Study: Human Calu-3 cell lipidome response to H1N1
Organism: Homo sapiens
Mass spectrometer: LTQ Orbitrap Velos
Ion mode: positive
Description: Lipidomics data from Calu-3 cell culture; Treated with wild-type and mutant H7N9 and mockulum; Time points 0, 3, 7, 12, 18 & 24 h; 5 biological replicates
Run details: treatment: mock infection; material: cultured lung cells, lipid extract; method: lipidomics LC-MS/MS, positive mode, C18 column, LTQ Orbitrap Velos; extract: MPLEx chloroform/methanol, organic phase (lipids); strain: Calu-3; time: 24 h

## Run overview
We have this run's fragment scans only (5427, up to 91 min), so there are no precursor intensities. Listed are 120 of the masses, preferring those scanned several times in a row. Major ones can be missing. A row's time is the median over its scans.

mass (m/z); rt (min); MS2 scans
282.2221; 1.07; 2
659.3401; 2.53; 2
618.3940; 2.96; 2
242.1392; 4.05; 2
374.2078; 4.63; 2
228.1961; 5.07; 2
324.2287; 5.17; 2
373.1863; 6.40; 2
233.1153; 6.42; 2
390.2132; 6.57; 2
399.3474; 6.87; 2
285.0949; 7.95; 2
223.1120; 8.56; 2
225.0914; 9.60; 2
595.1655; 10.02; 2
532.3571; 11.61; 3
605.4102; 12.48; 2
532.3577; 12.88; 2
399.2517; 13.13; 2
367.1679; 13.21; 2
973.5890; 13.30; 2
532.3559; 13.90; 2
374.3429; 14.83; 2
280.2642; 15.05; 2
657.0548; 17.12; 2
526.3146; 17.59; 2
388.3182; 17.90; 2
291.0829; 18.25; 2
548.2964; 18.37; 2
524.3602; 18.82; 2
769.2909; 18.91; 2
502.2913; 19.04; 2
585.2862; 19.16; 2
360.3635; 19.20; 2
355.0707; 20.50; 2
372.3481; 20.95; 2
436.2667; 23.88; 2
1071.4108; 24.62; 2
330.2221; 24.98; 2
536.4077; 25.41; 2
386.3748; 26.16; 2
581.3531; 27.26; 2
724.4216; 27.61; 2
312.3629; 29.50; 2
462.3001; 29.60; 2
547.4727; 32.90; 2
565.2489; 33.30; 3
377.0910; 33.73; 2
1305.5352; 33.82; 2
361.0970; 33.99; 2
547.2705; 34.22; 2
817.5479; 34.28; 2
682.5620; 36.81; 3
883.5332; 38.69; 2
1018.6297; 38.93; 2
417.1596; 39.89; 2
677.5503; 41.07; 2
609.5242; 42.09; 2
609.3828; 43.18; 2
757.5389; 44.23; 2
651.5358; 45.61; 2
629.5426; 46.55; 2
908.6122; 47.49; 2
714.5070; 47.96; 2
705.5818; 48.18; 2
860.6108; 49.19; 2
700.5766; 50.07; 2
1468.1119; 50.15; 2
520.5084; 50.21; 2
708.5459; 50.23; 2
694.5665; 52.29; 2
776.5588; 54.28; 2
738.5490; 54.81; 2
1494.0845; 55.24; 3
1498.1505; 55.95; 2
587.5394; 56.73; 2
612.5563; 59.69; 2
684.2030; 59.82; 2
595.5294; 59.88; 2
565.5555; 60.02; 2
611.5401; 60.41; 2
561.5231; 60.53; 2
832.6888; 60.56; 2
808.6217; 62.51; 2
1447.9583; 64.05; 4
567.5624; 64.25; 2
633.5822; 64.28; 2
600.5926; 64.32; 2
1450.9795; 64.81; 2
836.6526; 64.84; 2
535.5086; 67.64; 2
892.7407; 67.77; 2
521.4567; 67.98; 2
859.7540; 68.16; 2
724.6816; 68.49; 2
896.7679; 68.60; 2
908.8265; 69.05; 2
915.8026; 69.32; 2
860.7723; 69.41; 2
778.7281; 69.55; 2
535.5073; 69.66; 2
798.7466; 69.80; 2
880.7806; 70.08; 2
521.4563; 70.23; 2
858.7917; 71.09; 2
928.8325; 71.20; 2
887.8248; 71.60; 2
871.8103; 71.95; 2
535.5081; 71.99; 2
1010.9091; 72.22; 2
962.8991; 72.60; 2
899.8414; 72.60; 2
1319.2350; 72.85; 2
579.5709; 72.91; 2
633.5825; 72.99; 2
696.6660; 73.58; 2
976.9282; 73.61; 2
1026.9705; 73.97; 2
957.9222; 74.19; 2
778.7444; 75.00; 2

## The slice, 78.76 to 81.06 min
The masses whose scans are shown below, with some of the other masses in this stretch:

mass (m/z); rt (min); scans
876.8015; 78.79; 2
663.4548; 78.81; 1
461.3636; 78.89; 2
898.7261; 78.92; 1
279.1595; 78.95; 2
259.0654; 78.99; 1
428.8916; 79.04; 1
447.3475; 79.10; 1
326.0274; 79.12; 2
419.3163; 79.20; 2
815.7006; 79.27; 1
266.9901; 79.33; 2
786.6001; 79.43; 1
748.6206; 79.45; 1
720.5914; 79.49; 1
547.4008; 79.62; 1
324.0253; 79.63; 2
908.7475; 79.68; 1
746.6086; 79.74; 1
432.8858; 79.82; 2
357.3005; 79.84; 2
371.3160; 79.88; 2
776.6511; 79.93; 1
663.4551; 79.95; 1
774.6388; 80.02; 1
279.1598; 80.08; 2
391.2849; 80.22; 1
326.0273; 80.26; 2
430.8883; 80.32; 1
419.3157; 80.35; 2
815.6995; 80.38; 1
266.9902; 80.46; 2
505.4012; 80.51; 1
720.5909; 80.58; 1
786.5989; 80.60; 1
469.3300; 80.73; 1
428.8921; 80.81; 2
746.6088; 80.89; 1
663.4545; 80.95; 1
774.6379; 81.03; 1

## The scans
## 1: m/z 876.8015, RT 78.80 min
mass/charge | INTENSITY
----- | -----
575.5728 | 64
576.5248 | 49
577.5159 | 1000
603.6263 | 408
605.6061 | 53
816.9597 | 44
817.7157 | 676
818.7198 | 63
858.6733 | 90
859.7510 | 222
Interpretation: Best ion formula, uncertain: C55H106NO6+.

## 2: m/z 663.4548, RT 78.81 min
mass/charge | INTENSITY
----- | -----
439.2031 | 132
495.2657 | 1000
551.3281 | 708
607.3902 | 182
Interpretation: [M+H]+ of C42H63O4P, probably Tris(2,4-di-tert-butylphenyl)phosphate, CC(C)(C)c1ccc(OP(=O)(Oc2ccc(C(C)(C)C)cc2C(C)(C)C)Oc2ccc(C(C)(C)C)cc2C(C)(C)C)c(C(C)(C)C)c1. Class: Organic phosphoric acids and derivatives.
Fragment ions:
  607.3902 C38H56O4P+ (loss of C4H8)
  551.3281 C34H48O4P+ (loss of C8H16)
  495.2657 C30H40O4P+ (loss of C12H24)
  439.2031 C26H32O4P+
Candidates for C42H63O4P [M+H]+, with the chance of each:
  Tris(2,4-di-tert-butylphenyl)phosphate, CC(C)(C)c1ccc(OP(=O)(Oc2ccc(C(C)(C)C)cc2C(C)(C)C)Oc2ccc(C(C)(C)C)cc2C(C)(C)C)c(C(C)(C)C)c1: 0.80
  tris(3,5-ditert-butylphenyl) phosphate, CC(C)(C)c1cc(OP(=O)(Oc2cc(C(C)(C)C)cc(C(C)(C)C)c2)Oc2cc(C(C)(C)C)cc(C(C)(C)C)c2)cc(C(C)(C)C)c1: 0.04
  none of these: 0.16

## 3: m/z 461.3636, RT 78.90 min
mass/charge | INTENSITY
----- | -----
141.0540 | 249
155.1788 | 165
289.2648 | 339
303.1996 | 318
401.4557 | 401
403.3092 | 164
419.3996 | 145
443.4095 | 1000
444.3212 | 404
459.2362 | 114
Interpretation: Best ion formula, uncertain: C29H49O4+. A better scan would help confirm this.

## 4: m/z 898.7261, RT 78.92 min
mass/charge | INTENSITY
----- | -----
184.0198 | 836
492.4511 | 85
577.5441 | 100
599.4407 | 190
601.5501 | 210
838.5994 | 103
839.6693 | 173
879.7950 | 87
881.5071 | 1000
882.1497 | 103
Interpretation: Best ion formula, uncertain: C52H101NO8P+.

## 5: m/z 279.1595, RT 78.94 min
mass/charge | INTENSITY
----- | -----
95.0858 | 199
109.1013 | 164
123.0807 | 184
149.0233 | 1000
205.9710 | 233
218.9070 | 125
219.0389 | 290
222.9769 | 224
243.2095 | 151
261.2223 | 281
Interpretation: Ion C16H23O4+, likely [M+H]+ of C16H22O4; structure open. Class: Benzene and substituted derivatives.
Fragment ions:
  149.0233 C8H5O3+ (loss of C8H18O)
  123.0807 C8H11O+ (loss of C8H12O3)
  109.1013 C8H13+ (loss of C8H10O4)
  95.0858 C7H11+ (loss of C9H12O4)
Candidates for C16H22O4 [M+H]+, with the chance of each:
  Dibutyl phthalate, CCCCOC(=O)c1ccccc1C(=O)OCCCC: 0.09
  Diisobutyl phthalate, CC(C)COC(=O)c1ccccc1C(=O)OCC(C)C: 0.04
  Octyl hydrogen phthalate, CCCCCCCCOC(=O)c1ccccc1C(=O)O: 0.04
  none of these: 0.83

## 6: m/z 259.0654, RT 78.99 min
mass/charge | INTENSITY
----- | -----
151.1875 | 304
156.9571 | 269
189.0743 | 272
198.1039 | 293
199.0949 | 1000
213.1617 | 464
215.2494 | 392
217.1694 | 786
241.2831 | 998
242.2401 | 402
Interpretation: No annotation.

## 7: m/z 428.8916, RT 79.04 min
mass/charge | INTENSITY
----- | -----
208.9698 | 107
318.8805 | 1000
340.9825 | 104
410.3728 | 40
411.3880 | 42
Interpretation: Ion formula C9H16Cl6O4P+; adduct and structure open. A better scan would help confirm this.

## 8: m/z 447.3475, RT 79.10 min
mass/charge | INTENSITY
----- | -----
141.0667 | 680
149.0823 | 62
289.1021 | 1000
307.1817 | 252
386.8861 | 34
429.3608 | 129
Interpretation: Best ion formula, uncertain: C28H47O4+. A better scan would help confirm this. Some main peaks are unassigned, so the spectrum may be mixed.

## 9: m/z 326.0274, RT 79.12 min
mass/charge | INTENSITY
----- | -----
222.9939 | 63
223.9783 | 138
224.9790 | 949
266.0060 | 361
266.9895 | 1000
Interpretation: Precursor loses C2H4O2 to 266.0060. Ranked ion formulas (unconfirmed): C12H12N3O4S2+ 0.38.

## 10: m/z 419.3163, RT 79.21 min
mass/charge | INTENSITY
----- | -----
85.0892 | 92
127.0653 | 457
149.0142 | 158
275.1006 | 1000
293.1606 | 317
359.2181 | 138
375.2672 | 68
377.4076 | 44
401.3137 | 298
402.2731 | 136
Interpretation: Best ion formula, uncertain: C26H43O4+. A better scan would help confirm this. Some main peaks are unassigned, so the spectrum may be mixed.

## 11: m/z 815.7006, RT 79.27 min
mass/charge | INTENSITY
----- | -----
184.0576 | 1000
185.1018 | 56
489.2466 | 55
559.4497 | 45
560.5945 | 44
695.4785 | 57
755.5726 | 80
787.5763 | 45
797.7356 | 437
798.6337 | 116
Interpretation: Best ion formula, uncertain: C47H96N2O6P+.

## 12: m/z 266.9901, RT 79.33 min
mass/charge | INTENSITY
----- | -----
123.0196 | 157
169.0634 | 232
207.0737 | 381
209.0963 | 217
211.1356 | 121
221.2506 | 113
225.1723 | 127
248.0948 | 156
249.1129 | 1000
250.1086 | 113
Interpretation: Likely inorganic or metal-containing ion. A better scan would help confirm this.

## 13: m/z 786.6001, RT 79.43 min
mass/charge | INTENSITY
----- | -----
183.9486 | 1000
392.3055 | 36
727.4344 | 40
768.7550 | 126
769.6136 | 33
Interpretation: Best ion formula, uncertain: C44H85NO8P+. Some main peaks are unassigned, so the spectrum may be mixed.

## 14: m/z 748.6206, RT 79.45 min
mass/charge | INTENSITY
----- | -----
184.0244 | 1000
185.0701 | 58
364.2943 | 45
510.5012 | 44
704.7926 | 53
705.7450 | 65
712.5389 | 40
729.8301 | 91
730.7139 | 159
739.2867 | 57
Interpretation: Best ion formula, uncertain: C42H87NO7P+. A better scan would help confirm this.

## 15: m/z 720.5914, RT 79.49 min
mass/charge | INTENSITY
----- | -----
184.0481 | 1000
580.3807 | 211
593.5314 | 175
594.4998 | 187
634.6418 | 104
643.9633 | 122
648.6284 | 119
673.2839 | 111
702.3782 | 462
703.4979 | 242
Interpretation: Best ion formula, uncertain: C40H83NO7P+.

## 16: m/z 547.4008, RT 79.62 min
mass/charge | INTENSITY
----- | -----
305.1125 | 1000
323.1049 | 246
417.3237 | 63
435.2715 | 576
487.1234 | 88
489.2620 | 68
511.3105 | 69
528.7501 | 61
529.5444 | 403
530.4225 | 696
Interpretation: Ion formula C33H55O6+; adduct and structure open. A better scan would help confirm this. Some main peaks are unassigned, so the spectrum may be mixed.

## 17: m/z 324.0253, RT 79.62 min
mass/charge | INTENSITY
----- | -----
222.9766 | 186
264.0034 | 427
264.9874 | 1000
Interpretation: Precursor loses C2H4O2 to 264.0034. Ranked ion formulas (unconfirmed): C8H16KNO8P+ 0.15.

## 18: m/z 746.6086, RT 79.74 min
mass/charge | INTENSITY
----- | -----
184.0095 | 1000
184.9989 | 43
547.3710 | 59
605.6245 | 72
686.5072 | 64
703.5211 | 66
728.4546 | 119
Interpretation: Best ion formula, uncertain: C42H85NO7P+. A better scan would help confirm this. Some main peaks are unassigned, so the spectrum may be mixed.

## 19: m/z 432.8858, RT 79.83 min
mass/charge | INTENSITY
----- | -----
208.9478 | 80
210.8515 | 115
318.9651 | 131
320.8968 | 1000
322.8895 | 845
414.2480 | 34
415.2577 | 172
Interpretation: Likely inorganic or metal-containing ion.

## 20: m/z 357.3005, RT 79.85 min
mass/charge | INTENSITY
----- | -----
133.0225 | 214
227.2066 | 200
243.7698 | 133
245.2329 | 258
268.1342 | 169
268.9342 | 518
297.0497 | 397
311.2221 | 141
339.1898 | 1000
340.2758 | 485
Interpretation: Best ion formula, uncertain: C21H41O4+. A better scan would help confirm this.

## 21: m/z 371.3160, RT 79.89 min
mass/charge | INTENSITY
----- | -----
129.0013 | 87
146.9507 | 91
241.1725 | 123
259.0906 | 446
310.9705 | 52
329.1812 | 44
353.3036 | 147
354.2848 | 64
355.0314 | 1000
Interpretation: Best ion formula, uncertain: C22H43O4+. Some main peaks are unassigned, so the spectrum may be mixed.

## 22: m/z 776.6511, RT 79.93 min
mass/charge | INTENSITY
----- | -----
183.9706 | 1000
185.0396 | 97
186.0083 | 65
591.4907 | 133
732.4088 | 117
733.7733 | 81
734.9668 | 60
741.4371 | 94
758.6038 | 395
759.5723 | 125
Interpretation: Best ion formula, uncertain: C44H91NO7P+. A better scan would help confirm this.

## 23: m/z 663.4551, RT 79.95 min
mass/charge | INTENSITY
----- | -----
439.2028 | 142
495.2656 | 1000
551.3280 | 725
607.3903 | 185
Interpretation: [M+H]+ of C42H63O4P, probably Tris(2,4-di-tert-butylphenyl)phosphate, CC(C)(C)c1ccc(OP(=O)(Oc2ccc(C(C)(C)C)cc2C(C)(C)C)Oc2ccc(C(C)(C)C)cc2C(C)(C)C)c(C(C)(C)C)c1. Class: Organic phosphoric acids and derivatives.
Fragment ions:
  607.3903 C38H56O4P+ (loss of C4H8)
  551.3280 C34H48O4P+ (loss of C8H16)
  495.2656 C30H40O4P+ (loss of C12H24)
  439.2028 C26H32O4P+
Candidates for C42H63O4P [M+H]+, with the chance of each:
  Tris(2,4-di-tert-butylphenyl)phosphate, CC(C)(C)c1ccc(OP(=O)(Oc2ccc(C(C)(C)C)cc2C(C)(C)C)Oc2ccc(C(C)(C)C)cc2C(C)(C)C)c(C(C)(C)C)c1: 0.80
  tris(3,5-ditert-butylphenyl) phosphate, CC(C)(C)c1cc(OP(=O)(Oc2cc(C(C)(C)C)cc(C(C)(C)C)c2)Oc2cc(C(C)(C)C)cc(C(C)(C)C)c2)cc(C(C)(C)C)c1: 0.04
  none of these: 0.16

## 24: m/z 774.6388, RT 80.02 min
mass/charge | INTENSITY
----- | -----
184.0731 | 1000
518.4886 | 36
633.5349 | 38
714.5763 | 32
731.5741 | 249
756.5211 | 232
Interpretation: Lipid: PC O-36:1 (C44H88NO7P, [M+H]+).
Fragment ions:
  184.0731 C5H15NO4P+

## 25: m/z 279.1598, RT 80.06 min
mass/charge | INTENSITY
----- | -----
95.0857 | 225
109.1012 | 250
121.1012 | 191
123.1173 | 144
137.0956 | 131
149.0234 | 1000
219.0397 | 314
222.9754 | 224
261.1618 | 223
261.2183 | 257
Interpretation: Ion C16H23O4+, likely [M+H]+ of C16H22O4; structure open. Class: Benzene and substituted derivatives.
Fragment ions:
  149.0234 C8H5O3+ (loss of C8H18O)
  137.0956 C9H13O+ (loss of C7H10O3)
  123.1173 C9H15+ (loss of C7H8O4)
  121.1012 C9H13+ (loss of C7H10O4)
  109.1012 C8H13+ (loss of C8H10O4)
  95.0857 C7H11+ (loss of C9H12O4)
Candidates for C16H22O4 [M+H]+, with the chance of each:
  Dibutyl phthalate, CCCCOC(=O)c1ccccc1C(=O)OCCCC: 0.07
  Octyl hydrogen phthalate, CCCCCCCCOC(=O)c1ccccc1C(=O)O: 0.03
  none of these: 0.90

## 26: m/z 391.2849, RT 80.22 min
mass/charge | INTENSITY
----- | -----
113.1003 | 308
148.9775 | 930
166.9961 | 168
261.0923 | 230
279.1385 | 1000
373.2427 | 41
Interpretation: Best ion formula, uncertain: C24H39O4+. A better scan would help confirm this. Some main peaks are unassigned, so the spectrum may be mixed.

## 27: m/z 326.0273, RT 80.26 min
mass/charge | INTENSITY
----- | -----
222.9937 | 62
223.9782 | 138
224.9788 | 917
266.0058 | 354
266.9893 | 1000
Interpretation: Likely inorganic or metal-containing ion. A better scan would help confirm this.

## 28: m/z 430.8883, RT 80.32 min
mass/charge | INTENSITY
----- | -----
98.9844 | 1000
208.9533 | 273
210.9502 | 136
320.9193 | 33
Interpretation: Likely inorganic or metal-containing ion.

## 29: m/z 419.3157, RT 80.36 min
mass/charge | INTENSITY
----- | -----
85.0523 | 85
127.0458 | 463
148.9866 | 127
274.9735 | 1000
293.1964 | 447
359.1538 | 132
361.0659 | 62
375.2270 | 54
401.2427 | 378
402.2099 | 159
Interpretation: Ion formula C26H43O4+; adduct and structure open. A better scan would help confirm this. Some main peaks are unassigned, so the spectrum may be mixed.

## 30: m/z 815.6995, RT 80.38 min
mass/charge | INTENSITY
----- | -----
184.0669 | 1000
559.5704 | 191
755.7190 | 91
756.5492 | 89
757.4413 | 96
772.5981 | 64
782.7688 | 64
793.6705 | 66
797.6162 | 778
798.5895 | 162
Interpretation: Best ion formula, uncertain: C47H96N2O6P+. A better scan would help confirm this.

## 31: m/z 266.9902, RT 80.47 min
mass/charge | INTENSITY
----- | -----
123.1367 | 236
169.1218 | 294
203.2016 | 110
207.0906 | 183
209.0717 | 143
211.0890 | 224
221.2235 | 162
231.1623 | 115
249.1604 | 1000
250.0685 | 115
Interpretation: Likely inorganic or metal-containing ion. A better scan would help confirm this.

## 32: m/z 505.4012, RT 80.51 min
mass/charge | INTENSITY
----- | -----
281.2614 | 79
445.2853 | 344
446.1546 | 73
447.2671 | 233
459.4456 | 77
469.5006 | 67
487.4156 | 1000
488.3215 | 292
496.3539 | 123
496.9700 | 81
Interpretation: Best ion formula, uncertain: C30H53N2O4+. A better scan would help confirm this. Some main peaks are unassigned, so the spectrum may be mixed.

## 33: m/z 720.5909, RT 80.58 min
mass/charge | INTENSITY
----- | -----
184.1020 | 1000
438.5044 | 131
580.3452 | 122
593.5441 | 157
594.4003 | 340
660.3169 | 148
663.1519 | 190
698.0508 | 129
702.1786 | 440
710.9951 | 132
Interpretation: Best ion formula, uncertain: C40H83NO7P+.

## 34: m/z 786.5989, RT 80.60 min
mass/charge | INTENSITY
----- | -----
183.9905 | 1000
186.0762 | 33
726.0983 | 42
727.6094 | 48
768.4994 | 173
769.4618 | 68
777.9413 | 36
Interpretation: Best ion formula, uncertain: C44H85NO8P+. A better scan would help confirm this.

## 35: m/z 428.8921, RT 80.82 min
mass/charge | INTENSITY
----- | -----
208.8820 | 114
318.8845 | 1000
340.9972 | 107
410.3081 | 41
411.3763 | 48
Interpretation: Ion formula C9H16Cl6O4P+; adduct and structure open. A better scan would help confirm this.

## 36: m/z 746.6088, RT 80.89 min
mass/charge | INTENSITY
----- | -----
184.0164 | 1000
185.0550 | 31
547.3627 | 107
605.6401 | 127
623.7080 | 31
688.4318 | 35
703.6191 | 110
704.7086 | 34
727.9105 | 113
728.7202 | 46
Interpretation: Best ion formula, uncertain: C42H85NO7P+. A better scan would help confirm this.
Fragment ions:
  184.0164 C7H7NO3P+

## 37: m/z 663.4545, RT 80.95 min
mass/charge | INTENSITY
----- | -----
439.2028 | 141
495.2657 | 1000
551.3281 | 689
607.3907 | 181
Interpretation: [M+H]+ of C42H63O4P, probably Tris(2,4-di-tert-butylphenyl)phosphate, CC(C)(C)c1ccc(OP(=O)(Oc2ccc(C(C)(C)C)cc2C(C)(C)C)Oc2ccc(C(C)(C)C)cc2C(C)(C)C)c(C(C)(C)C)c1. Class: Organic phosphoric acids and derivatives.
Fragment ions:
  607.3907 C38H56O4P+ (loss of C4H8)
  551.3281 C34H48O4P+ (loss of C8H16)
  495.2657 C30H40O4P+ (loss of C12H24)
  439.2028 C26H32O4P+
Candidates for C42H63O4P [M+H]+, with the chance of each:
  Tris(2,4-di-tert-butylphenyl)phosphate, CC(C)(C)c1ccc(OP(=O)(Oc2ccc(C(C)(C)C)cc2C(C)(C)C)Oc2ccc(C(C)(C)C)cc2C(C)(C)C)c(C(C)(C)C)c1: 0.80
  tris(3,5-ditert-butylphenyl) phosphate, CC(C)(C)c1cc(OP(=O)(Oc2cc(C(C)(C)C)cc(C(C)(C)C)c2)Oc2cc(C(C)(C)C)cc(C(C)(C)C)c2)cc(C(C)(C)C)c1: 0.04
  none of these: 0.16

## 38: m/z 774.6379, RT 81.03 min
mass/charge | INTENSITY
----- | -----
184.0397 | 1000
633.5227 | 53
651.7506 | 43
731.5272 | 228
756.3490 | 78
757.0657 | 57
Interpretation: Best ion formula, uncertain: C44H89NO7P+.

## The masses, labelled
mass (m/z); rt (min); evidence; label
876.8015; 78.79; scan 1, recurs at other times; tentatively C55H106NO6+ (perhaps background, or a peak's tail)
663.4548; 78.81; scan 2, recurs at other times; likely Tris(2,4-di-tert-butylphenyl)phosphate, C42H63O4P [M+H]+, usually a lab contaminant (perhaps background, or a peak's tail)
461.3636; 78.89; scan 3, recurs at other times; tentatively C29H49O4+ (perhaps background, or a peak's tail)
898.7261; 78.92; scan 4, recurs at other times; tentatively C52H101NO8P+ (perhaps background, or a peak's tail)
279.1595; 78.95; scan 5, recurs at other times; probably C16H22O4 [M+H]+ (perhaps background, or a peak's tail)
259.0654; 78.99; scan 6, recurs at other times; unknown (perhaps background, or a peak's tail)
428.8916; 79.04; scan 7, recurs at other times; probably C9H16Cl6O4P+ (perhaps background, or a peak's tail)
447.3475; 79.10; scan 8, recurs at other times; tentatively C28H47O4+ (the spectrum may be mixed) (perhaps background, or a peak's tail)
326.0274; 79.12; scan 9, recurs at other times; unknown (perhaps background, or a peak's tail)
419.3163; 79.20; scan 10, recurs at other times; tentatively C26H43O4+ (the spectrum may be mixed) (perhaps background, or a peak's tail)
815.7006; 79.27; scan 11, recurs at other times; tentatively C47H96N2O6P+ (perhaps background, or a peak's tail)
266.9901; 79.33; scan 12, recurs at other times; probably an inorganic or metal-containing ion (perhaps background, or a peak's tail)
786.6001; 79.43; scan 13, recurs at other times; tentatively C44H85NO8P+ (the spectrum may be mixed) (perhaps background, or a peak's tail)
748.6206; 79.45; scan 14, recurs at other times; tentatively C42H87NO7P+ (perhaps background, or a peak's tail)
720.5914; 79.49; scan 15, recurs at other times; tentatively C40H83NO7P+ (perhaps background, or a peak's tail)
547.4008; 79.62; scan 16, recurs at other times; probably C33H55O6+ (the spectrum may be mixed) (perhaps background, or a peak's tail)
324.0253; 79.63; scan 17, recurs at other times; unknown (perhaps background, or a peak's tail)
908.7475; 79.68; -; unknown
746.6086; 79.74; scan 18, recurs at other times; tentatively C42H85NO7P+ (the spectrum may be mixed) (perhaps background, or a peak's tail)
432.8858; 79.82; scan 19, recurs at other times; probably an inorganic or metal-containing ion (perhaps background, or a peak's tail)
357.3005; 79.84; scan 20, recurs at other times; tentatively C21H41O4+ (perhaps background, or a peak's tail)
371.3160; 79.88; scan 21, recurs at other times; tentatively C22H43O4+ (the spectrum may be mixed) (perhaps background, or a peak's tail)
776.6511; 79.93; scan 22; tentatively C44H91NO7P+
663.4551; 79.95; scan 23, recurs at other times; likely Tris(2,4-di-tert-butylphenyl)phosphate, C42H63O4P [M+H]+, usually a lab contaminant (perhaps background, or a peak's tail)
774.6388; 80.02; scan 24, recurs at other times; PC O-36:1, C44H88NO7P [M+H]+ (perhaps background, or a peak's tail)
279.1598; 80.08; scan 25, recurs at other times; probably C16H22O4 [M+H]+ (perhaps background, or a peak's tail)
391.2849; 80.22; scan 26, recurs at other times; tentatively C24H39O4+ (the spectrum may be mixed) (perhaps background, or a peak's tail)
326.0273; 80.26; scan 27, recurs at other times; probably an inorganic or metal-containing ion (perhaps background, or a peak's tail)
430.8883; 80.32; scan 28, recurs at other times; probably an inorganic or metal-containing ion (perhaps background, or a peak's tail)
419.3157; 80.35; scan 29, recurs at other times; probably C26H43O4+ (the spectrum may be mixed) (perhaps background, or a peak's tail)
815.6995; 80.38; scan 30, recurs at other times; tentatively C47H96N2O6P+ (perhaps background, or a peak's tail)
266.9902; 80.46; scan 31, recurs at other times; probably an inorganic or metal-containing ion (perhaps background, or a peak's tail)
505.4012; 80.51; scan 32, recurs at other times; tentatively C30H53N2O4+ (the spectrum may be mixed) (perhaps background, or a peak's tail)
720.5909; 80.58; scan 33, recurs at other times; tentatively C40H83NO7P+ (perhaps background, or a peak's tail)
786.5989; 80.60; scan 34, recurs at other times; tentatively C44H85NO8P+ (perhaps background, or a peak's tail)
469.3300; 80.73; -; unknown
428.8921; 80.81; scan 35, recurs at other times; probably C9H16Cl6O4P+ (perhaps background, or a peak's tail)
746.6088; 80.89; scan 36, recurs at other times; tentatively C42H85NO7P+ (perhaps background, or a peak's tail)
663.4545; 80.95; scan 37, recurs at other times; likely Tris(2,4-di-tert-butylphenyl)phosphate, C42H63O4P [M+H]+, usually a lab contaminant (perhaps background, or a peak's tail)
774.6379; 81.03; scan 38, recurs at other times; tentatively C44H89NO7P+ (perhaps background, or a peak's tail)